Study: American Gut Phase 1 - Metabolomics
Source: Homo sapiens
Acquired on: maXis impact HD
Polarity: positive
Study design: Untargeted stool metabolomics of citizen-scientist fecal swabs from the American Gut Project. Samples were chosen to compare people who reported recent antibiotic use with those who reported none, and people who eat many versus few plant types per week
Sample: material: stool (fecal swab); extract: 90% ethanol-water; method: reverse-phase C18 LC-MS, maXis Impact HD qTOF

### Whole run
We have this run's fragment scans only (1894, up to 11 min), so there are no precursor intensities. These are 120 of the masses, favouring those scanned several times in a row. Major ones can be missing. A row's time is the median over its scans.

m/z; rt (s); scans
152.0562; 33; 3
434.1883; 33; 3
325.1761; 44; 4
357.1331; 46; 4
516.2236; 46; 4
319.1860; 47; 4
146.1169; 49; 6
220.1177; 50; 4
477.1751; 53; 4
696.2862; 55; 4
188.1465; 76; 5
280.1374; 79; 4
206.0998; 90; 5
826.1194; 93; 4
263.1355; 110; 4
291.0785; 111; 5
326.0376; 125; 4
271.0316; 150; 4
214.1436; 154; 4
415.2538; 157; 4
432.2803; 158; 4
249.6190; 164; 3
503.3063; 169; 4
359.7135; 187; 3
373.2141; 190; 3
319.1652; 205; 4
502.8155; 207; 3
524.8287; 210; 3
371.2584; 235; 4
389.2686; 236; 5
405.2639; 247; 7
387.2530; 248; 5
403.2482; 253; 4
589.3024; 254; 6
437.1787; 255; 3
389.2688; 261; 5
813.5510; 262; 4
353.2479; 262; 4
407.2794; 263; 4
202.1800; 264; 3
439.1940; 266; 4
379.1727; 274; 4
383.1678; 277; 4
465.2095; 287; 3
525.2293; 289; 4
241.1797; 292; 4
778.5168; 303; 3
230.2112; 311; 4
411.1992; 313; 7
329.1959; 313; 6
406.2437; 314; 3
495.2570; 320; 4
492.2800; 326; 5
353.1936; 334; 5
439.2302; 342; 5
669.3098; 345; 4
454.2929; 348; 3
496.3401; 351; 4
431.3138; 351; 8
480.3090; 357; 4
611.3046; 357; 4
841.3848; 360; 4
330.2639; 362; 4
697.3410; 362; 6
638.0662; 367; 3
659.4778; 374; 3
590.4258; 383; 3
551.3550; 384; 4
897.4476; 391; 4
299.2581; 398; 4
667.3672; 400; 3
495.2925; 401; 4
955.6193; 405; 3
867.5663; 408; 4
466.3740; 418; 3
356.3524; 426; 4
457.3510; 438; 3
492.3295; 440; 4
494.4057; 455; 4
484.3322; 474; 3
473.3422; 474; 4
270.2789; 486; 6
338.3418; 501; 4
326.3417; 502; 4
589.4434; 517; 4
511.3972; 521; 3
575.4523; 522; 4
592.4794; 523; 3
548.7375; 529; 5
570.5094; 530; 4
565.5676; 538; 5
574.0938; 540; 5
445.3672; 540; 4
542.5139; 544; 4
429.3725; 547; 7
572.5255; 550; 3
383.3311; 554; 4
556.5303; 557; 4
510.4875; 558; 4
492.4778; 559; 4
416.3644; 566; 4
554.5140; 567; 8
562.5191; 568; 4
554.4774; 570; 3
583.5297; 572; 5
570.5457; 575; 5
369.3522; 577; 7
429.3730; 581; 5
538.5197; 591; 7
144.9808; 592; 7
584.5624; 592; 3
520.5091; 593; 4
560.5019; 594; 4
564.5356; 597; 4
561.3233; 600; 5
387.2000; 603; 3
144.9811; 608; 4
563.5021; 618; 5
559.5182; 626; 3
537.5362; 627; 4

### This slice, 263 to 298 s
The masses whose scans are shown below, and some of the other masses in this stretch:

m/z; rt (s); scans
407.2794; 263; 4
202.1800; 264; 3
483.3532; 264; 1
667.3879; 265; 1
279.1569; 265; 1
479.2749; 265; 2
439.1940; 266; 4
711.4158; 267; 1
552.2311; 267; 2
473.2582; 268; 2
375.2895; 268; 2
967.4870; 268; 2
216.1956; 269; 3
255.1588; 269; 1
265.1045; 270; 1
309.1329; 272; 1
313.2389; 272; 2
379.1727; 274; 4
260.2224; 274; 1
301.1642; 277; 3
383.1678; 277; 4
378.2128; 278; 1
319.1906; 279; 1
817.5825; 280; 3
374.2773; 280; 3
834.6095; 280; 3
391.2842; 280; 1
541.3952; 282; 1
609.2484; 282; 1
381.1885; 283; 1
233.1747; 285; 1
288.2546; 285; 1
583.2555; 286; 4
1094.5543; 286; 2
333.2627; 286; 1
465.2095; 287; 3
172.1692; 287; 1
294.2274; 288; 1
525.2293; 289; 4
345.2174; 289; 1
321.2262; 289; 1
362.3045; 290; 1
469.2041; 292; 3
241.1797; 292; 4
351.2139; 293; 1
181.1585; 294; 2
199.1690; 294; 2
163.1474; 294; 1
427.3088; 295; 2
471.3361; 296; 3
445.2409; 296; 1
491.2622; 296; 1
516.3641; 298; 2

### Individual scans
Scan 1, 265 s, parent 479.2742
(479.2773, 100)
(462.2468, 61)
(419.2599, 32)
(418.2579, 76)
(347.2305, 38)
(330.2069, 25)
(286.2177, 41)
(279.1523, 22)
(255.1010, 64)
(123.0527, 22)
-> Neutral losses: NH3 to 462.2468, C5H8O4 to 347.2305. No confident formula. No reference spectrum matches.

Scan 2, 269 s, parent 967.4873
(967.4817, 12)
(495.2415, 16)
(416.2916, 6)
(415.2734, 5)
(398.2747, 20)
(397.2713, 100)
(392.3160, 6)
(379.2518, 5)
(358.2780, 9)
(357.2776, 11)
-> Composition C48H80NaO14S2+; not identified further. Confidence 1.00. Likely class: Steroids and steroid derivatives.
Peak assignments:
967.4817 C48H80NaO14S2+ precursor
357.2776 C24H37O2+

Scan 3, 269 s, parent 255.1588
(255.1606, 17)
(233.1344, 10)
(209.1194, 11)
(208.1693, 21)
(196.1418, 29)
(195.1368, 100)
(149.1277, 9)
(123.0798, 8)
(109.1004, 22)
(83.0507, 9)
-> Tentative composition C14H23O4+. Confidence 0.80.
Peak assignments:
255.1606 C14H23O4+ precursor
195.1368 C12H19O2+ (loss of C2H4O2)
123.0798 C8H11O+ (loss of C6H12O3)
109.1004 C8H13+ (loss of C6H10O4)

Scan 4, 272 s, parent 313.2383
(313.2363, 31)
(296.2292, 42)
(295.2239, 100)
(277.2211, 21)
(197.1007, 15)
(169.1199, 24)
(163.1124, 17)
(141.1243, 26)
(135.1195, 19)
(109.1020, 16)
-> Composition C18H33O4+; not identified further. A better scan would help confirm this.

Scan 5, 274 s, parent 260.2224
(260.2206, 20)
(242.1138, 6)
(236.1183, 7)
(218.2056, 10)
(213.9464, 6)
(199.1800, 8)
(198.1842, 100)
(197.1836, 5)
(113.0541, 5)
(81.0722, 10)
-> Ion C14H30NO3+, likely [M+H]+ of C14H29NO3; structure open. Confidence 0.75.
Peak assignments:
260.2206 C14H30NO3+ precursor
198.1842 C12H24NO+ (loss of C2H6O2)
Ranked candidates for C14H29NO3 [M+H]+:
N-[2-(2-hydroxyethoxy)ethyl]decanamide, CCCCCCCCCC(=O)NCCOCCO, p=34%
N-[3-(2-hydroxyethoxy)propyl]nonanamide, CCCCCCCCC(=O)NCCCOCCO, p=7%
other, p=59%

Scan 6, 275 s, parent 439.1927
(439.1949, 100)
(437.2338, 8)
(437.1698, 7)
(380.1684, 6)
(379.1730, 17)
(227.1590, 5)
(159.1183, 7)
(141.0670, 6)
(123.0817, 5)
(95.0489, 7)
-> Fragments with one fitting formula: 95.0489 C6H7O+. No confident formula. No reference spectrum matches.

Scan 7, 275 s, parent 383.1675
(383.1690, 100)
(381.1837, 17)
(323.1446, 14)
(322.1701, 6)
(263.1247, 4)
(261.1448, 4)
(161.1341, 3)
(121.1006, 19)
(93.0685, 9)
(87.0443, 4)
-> Neutral losses: C2H4O2 to 323.1446. Fragments with one fitting formula: 121.1006 C9H13+, 87.0443 C4H7O2+. No confident formula. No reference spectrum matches.

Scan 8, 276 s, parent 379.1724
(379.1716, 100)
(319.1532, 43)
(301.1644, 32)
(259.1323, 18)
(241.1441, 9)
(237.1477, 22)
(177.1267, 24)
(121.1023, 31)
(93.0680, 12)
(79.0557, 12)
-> Tentative composition C18H28NaO7+. A better scan would help confirm this. Confidence 0.82.
Peak assignments:
379.1716 C18H28NaO7+ precursor
319.1532 C18H23O5+
301.1644 C15H25O6+ (loss of C3H3NaO)
259.1323 C16H19O3+
237.1477 C14H21O3+ (loss of C4H7NaO4)
177.1267 C12H17O+

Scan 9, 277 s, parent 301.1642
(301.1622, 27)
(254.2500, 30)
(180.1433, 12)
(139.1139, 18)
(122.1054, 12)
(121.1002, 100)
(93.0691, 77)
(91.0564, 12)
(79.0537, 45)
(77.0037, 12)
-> Composition C15H25O6+; not identified further. Confidence 0.97.
Peak assignments:
301.1622 C15H25O6+ precursor
121.1002 C9H13+ (loss of C6H12O6)
93.0691 C7H9+
79.0537 C6H7+

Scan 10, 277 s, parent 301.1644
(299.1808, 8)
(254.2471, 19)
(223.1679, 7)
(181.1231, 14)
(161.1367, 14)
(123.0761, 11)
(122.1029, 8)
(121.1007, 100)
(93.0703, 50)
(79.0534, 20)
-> Ion C15H25O6+, likely [M+H]+ of C15H24O6; structure open. Confidence 0.78.
Peak assignments:
223.1679 C14H23O2+ (loss of CH2O4)
121.1007 C9H13+ (loss of C6H12O6)
93.0703 C7H9+
79.0534 C6H7+

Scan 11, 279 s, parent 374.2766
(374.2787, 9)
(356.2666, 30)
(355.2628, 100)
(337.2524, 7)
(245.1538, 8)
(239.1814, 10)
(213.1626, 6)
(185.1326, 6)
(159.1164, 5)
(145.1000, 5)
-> Composition C24H37O3+; not identified further. The selected precursor is its M+1 isotope peak. Confidence 0.91.

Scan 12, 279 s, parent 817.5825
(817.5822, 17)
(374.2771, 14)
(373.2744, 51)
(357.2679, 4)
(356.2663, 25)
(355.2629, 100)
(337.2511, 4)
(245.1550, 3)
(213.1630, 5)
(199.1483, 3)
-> Composition C48H81O10+; not identified further. Confidence 1.00. Likely class: Steroids and steroid derivatives.
Peak assignments:
817.5822 C48H81O10+ precursor
355.2629 C24H35O2+
337.2511 C24H33O+
213.1630 C16H21+

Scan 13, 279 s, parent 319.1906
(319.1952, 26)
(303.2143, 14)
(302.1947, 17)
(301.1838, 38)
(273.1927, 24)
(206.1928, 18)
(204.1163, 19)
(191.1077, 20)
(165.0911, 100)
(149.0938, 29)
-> Tentative composition C19H27O4+.

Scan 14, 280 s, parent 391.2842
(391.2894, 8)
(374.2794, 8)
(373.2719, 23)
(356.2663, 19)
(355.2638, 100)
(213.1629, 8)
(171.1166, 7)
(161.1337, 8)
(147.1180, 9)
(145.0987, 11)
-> Composition C24H39O4+; not identified further. A better scan would help confirm this.

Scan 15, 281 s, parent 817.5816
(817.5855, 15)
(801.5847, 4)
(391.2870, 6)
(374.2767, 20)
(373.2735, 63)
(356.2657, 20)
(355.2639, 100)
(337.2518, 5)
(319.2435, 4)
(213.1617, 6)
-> Composition C48H81O10+; not identified further. A better scan would help confirm this.

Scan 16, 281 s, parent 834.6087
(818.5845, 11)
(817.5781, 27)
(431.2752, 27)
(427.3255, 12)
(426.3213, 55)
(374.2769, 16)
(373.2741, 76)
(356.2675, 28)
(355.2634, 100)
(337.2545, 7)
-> Composition C48H84NO10+; not identified further.

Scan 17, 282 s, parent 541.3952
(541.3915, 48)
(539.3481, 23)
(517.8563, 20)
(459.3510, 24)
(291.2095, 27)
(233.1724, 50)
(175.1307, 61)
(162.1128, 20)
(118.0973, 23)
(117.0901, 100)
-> [M+H]+ of C27H56O10, probably PPG (9), CC(O)COC(C)COC(C)COC(C)COC(C)COC(C)COC(C)COC(C)COC(C)CO. Much of the strong signal is not assigned to this ion.

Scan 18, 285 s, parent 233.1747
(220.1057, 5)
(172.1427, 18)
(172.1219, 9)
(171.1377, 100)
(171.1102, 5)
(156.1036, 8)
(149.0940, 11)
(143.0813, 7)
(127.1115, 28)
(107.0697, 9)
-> [M+H]+ of C12H24O4; best candidate, uncertain: 2-(2-hydroxyethoxy)ethyl octanoate, CCCCCCCC(=O)OCCOCCO. Confidence 0.55. Likely class: Fatty Acyls. A better scan would help confirm this.
Peak assignments:
171.1377 C10H19O2+ (loss of C2H6O2)
127.1115 C8H15O+ (loss of C4H10O3)
107.0697 C4H11O3+ (loss of C8H14O)
Ranked candidates for C12H24O4 [M+H]+:
2-(2-hydroxyethoxy)ethyl octanoate, CCCCCCCC(=O)OCCOCCO, p=55%
other, p=45%

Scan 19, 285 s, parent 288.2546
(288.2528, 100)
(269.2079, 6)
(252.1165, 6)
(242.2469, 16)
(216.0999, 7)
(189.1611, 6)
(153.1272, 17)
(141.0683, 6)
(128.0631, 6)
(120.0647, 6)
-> Composition C16H34NO3+; not identified further. A better scan would help confirm this.

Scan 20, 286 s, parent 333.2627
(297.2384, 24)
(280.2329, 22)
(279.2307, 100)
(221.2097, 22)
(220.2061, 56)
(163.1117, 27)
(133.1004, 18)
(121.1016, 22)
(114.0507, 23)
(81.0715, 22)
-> Composition C18H37O5+; not identified further. A better scan would help confirm this.

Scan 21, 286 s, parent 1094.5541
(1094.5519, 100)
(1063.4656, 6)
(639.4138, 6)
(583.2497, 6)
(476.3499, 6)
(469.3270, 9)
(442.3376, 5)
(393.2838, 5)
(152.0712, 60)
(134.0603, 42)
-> Ion C55H84NO21+, likely [M+H]+ of C55H83NO21; structure open.

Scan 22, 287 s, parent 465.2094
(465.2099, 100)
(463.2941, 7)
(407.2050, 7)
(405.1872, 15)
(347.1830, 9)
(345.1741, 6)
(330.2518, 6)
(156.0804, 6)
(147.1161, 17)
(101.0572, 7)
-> Tentative composition C22H34NaO9+. A better scan would help confirm this.

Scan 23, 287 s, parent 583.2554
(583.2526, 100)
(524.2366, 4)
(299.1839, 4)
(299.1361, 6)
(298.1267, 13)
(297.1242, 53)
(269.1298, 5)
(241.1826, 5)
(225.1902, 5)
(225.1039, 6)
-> Ion C33H35N4O6+, likely [M+H]+ of C33H34N4O6; structure open. Confidence 0.90.
Peak assignments:
583.2526 C33H35N4O6+ precursor
299.1361 C14H21NO6+•
297.1242 C20H15N3+•

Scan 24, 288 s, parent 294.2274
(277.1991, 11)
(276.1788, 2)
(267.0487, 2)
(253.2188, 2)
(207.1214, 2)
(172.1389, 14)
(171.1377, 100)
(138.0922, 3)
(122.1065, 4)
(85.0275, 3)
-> Composition C14H32NO5+; not identified further. Much of the strong signal is not assigned to this ion.

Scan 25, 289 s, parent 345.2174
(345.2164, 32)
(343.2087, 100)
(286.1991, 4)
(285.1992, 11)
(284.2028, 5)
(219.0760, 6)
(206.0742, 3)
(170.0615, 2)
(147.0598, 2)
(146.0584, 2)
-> Tentative composition C20H29N2O3+. A better scan would help confirm this. Much of the strong signal is not assigned to this ion.

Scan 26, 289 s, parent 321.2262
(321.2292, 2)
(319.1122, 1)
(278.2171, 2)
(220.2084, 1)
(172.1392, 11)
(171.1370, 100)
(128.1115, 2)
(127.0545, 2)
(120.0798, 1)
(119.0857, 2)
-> [M+H]+ of C16H32O6, probably 2-[2-[2-(2-hydroxyethoxy)ethoxy]ethoxy]ethyl octanoate, CCCCCCCC(=O)OCCOCCOCCOCCO. Confidence 0.80. Likely class: Fatty Acyls.
Peak assignments:
321.2292 C16H33O6+ precursor
171.1370 C10H19O2+ (*CCOC(=O)CCCCCCC)
Ranked candidates for C16H32O6 [M+H]+:
2-[2-[2-(2-hydroxyethoxy)ethoxy]ethoxy]ethyl octanoate, CCCCCCCC(=O)OCCOCCOCCOCCO, p=80%
other, p=20%

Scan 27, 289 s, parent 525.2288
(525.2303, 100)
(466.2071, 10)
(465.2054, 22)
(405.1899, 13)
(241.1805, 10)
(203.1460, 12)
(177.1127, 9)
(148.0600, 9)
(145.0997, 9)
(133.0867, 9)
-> Tentative composition C24H38NaO11+. A better scan would help confirm this.

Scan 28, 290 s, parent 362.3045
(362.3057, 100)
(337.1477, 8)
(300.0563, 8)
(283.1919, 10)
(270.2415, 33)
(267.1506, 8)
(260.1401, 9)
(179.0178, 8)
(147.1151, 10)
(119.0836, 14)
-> Tentative composition C23H40NO2+.

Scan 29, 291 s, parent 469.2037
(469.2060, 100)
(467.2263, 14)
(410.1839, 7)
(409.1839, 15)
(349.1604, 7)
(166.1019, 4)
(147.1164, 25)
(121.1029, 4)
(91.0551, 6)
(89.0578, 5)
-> Fragments with one fitting formula: 147.1164 C11H15+. No confident formula. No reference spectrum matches.

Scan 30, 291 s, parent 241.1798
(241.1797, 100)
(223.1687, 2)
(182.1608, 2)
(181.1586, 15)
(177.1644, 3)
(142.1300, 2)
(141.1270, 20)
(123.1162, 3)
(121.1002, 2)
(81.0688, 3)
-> Composition C14H25O3+; not identified further. Confidence 0.99.
Peak assignments:
241.1797 C14H25O3+ precursor
223.1687 C14H23O2+ (loss of H2O)
181.1586 C12H21O+ (loss of C2H4O2)
141.1270 C9H17O+ (loss of C5H8O2)
123.1162 C9H15+ (loss of C5H10O3)
121.1002 C9H13+ (loss of C5H12O3)
81.0688 C6H9+ (loss of C8H16O3)

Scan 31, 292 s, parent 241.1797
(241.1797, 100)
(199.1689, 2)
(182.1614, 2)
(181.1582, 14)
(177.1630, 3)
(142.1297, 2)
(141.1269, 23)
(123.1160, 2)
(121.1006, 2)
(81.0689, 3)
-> Composition C14H25O3+; not identified further. Confidence 0.99.
Peak assignments:
241.1797 C14H25O3+ precursor
199.1689 C12H23O2+ (loss of C2H2O)
181.1582 C12H21O+ (loss of C2H4O2)
177.1630 C13H21+ (loss of CH2O2 + H2O)
141.1269 C9H17O+ (loss of C5H8O2)
123.1160 C9H15+ (loss of C5H10O3)
121.1006 C9H13+ (loss of C5H12O3)
81.0689 C6H9+ (loss of C8H16O3)

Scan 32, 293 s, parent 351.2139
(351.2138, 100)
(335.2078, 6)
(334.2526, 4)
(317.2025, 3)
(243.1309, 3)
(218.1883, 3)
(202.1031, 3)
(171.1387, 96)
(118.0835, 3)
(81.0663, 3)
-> Composition C18H32NaO5+; not identified further. This ion alone may not settle the call.

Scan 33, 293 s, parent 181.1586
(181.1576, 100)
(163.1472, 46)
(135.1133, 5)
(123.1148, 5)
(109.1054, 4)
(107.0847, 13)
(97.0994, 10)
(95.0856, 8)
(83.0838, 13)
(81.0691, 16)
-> Composition C12H21O+; not identified further. A better scan would help confirm this. Confidence 0.98.
Peak assignments:
181.1576 C12H21O+ precursor
163.1472 C12H19+ (loss of H2O)
107.0847 C8H11+ (loss of C4H10O)
95.0856 C7H11+ (loss of C5H10O)
81.0691 C6H9+ (loss of C6H12O)

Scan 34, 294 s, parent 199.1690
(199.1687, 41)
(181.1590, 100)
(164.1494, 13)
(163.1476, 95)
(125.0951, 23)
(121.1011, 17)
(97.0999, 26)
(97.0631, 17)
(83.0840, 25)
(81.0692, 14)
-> [M+H]+ of C12H22O2; a weak lead is gamma-Dodecalactone, CCCCCCCCC1CCC(=O)O1 or something close to it. Confidence 0.68. Likely class: Lactones. A better scan would help confirm this.
Peak assignments:
199.1687 C12H23O2+ precursor
181.1590 C12H21O+ (loss of H2O)
163.1476 C12H19+ (loss of 2 H2O)
125.0951 C8H13O+ (loss of C4H10O)
121.1011 C9H13+
97.0999 C7H13+ (loss of C5H10O2)
81.0692 C6H9+ (loss of C6H14O2)

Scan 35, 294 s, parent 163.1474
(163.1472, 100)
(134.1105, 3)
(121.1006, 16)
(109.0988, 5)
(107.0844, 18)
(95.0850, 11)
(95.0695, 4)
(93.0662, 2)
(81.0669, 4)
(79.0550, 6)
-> Elutes with scan 34, and together they fit one molecule, C12H22O2, as [M+H]+ there and [M+H-2H2O]+ here. The ion is then C12H19+.
Peak assignments:
163.1472 C12H19+ precursor
121.1006 C9H13+ (loss of C3H6)
107.0844 C8H11+ (loss of C4H8)
95.0850 C7H11+ (loss of C5H8)

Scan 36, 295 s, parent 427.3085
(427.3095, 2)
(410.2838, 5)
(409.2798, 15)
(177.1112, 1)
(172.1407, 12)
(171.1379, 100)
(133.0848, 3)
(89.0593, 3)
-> Fragments with one fitting formula: 171.1379 C10H19O2+. Candidate ion formulas, none certain: C22H43N4O2S+, score 0.11; C23H44N2O3P+, score 0.08. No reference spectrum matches.

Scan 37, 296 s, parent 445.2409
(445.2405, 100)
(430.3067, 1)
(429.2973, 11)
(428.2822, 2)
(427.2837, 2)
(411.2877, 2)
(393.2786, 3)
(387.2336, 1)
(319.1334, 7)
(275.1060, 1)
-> Tentative composition C20H38NaO9+. A better scan would help confirm this.

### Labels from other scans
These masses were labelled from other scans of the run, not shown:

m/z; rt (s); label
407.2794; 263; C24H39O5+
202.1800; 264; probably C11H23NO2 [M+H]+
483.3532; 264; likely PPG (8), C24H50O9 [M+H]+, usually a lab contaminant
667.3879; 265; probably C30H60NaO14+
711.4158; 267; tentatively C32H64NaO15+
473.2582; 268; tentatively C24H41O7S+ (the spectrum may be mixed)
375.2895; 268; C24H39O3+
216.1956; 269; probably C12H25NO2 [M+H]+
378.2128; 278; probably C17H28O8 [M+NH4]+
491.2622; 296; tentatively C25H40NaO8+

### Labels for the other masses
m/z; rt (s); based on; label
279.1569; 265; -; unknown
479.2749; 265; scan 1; unknown
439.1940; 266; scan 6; unknown
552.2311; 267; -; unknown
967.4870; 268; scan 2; C48H80NaO14S2+
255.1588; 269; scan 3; tentatively C14H23O4+
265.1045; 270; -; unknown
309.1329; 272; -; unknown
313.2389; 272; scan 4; probably C18H33O4+
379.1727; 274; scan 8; tentatively C18H28NaO7+
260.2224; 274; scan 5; probably C14H29NO3 [M+H]+
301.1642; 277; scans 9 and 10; probably C15H24O6 [M+H]+
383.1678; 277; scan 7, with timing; probably [M+Na]+ of the molecule that gives 378.2128 (C17H28O8)
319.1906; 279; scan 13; tentatively C19H27O4+
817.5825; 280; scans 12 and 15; C48H81O10+
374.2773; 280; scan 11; perhaps an isotope peak of C24H37O3+
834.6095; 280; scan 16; probably C48H84NO10+
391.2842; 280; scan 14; probably C24H39O4+
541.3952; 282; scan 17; likely PPG (9), C27H56O10 [M+H]+ (the spectrum may be mixed), usually a lab contaminant
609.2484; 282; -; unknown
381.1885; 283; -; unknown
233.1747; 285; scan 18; tentatively 2-(2-hydroxyethoxy)ethyl octanoate, C12H24O4 [M+H]+, usually a lab contaminant
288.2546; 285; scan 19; probably C16H34NO3+
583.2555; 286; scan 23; probably C33H34N4O6 [M+H]+
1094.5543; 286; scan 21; probably C55H83NO21 [M+H]+
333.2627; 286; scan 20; probably C18H37O5+
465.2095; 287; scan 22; tentatively C22H34NaO9+
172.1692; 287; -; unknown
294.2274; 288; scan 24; probably C14H32NO5+ (the spectrum may be mixed)
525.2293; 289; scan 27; tentatively C24H38NaO11+
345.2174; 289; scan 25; tentatively C20H29N2O3+ (the spectrum may be mixed)
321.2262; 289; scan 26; likely 2-[2-[2-(2-hydroxyethoxy)ethoxy]ethoxy]ethyl octanoate, C16H32O6 [M+H]+, usually a lab contaminant
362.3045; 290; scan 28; tentatively C23H40NO2+
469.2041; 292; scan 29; unknown
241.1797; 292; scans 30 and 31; C14H25O3+
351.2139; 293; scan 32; probably C18H32NaO5+
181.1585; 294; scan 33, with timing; probably [M+H-H2O]+ of the molecule that gives 199.1690 (tentatively gamma-Dodecalactone or an isomer)
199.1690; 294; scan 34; tentatively gamma-Dodecalactone or an isomer, C12H22O2 [M+H]+
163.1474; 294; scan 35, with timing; probably [M+H-2H2O]+ of the molecule that gives 199.1690 (tentatively gamma-Dodecalactone or an isomer)
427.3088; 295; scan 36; unknown
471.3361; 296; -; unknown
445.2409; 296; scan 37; tentatively C20H38NaO9+
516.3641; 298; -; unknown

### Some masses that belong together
- At 278 s, 2 masses probably come from one molecule, C17H28O8: 378.2128 [M+NH4]+ and 383.1678 [M+Na]+.
- At 294 s, 3 masses probably come from one molecule, tentatively gamma-Dodecalactone or an isomer (C12H22O2): 199.1690 [M+H]+, 181.1585 [M+H-H2O]+ and 163.1474 [M+H-2H2O]+.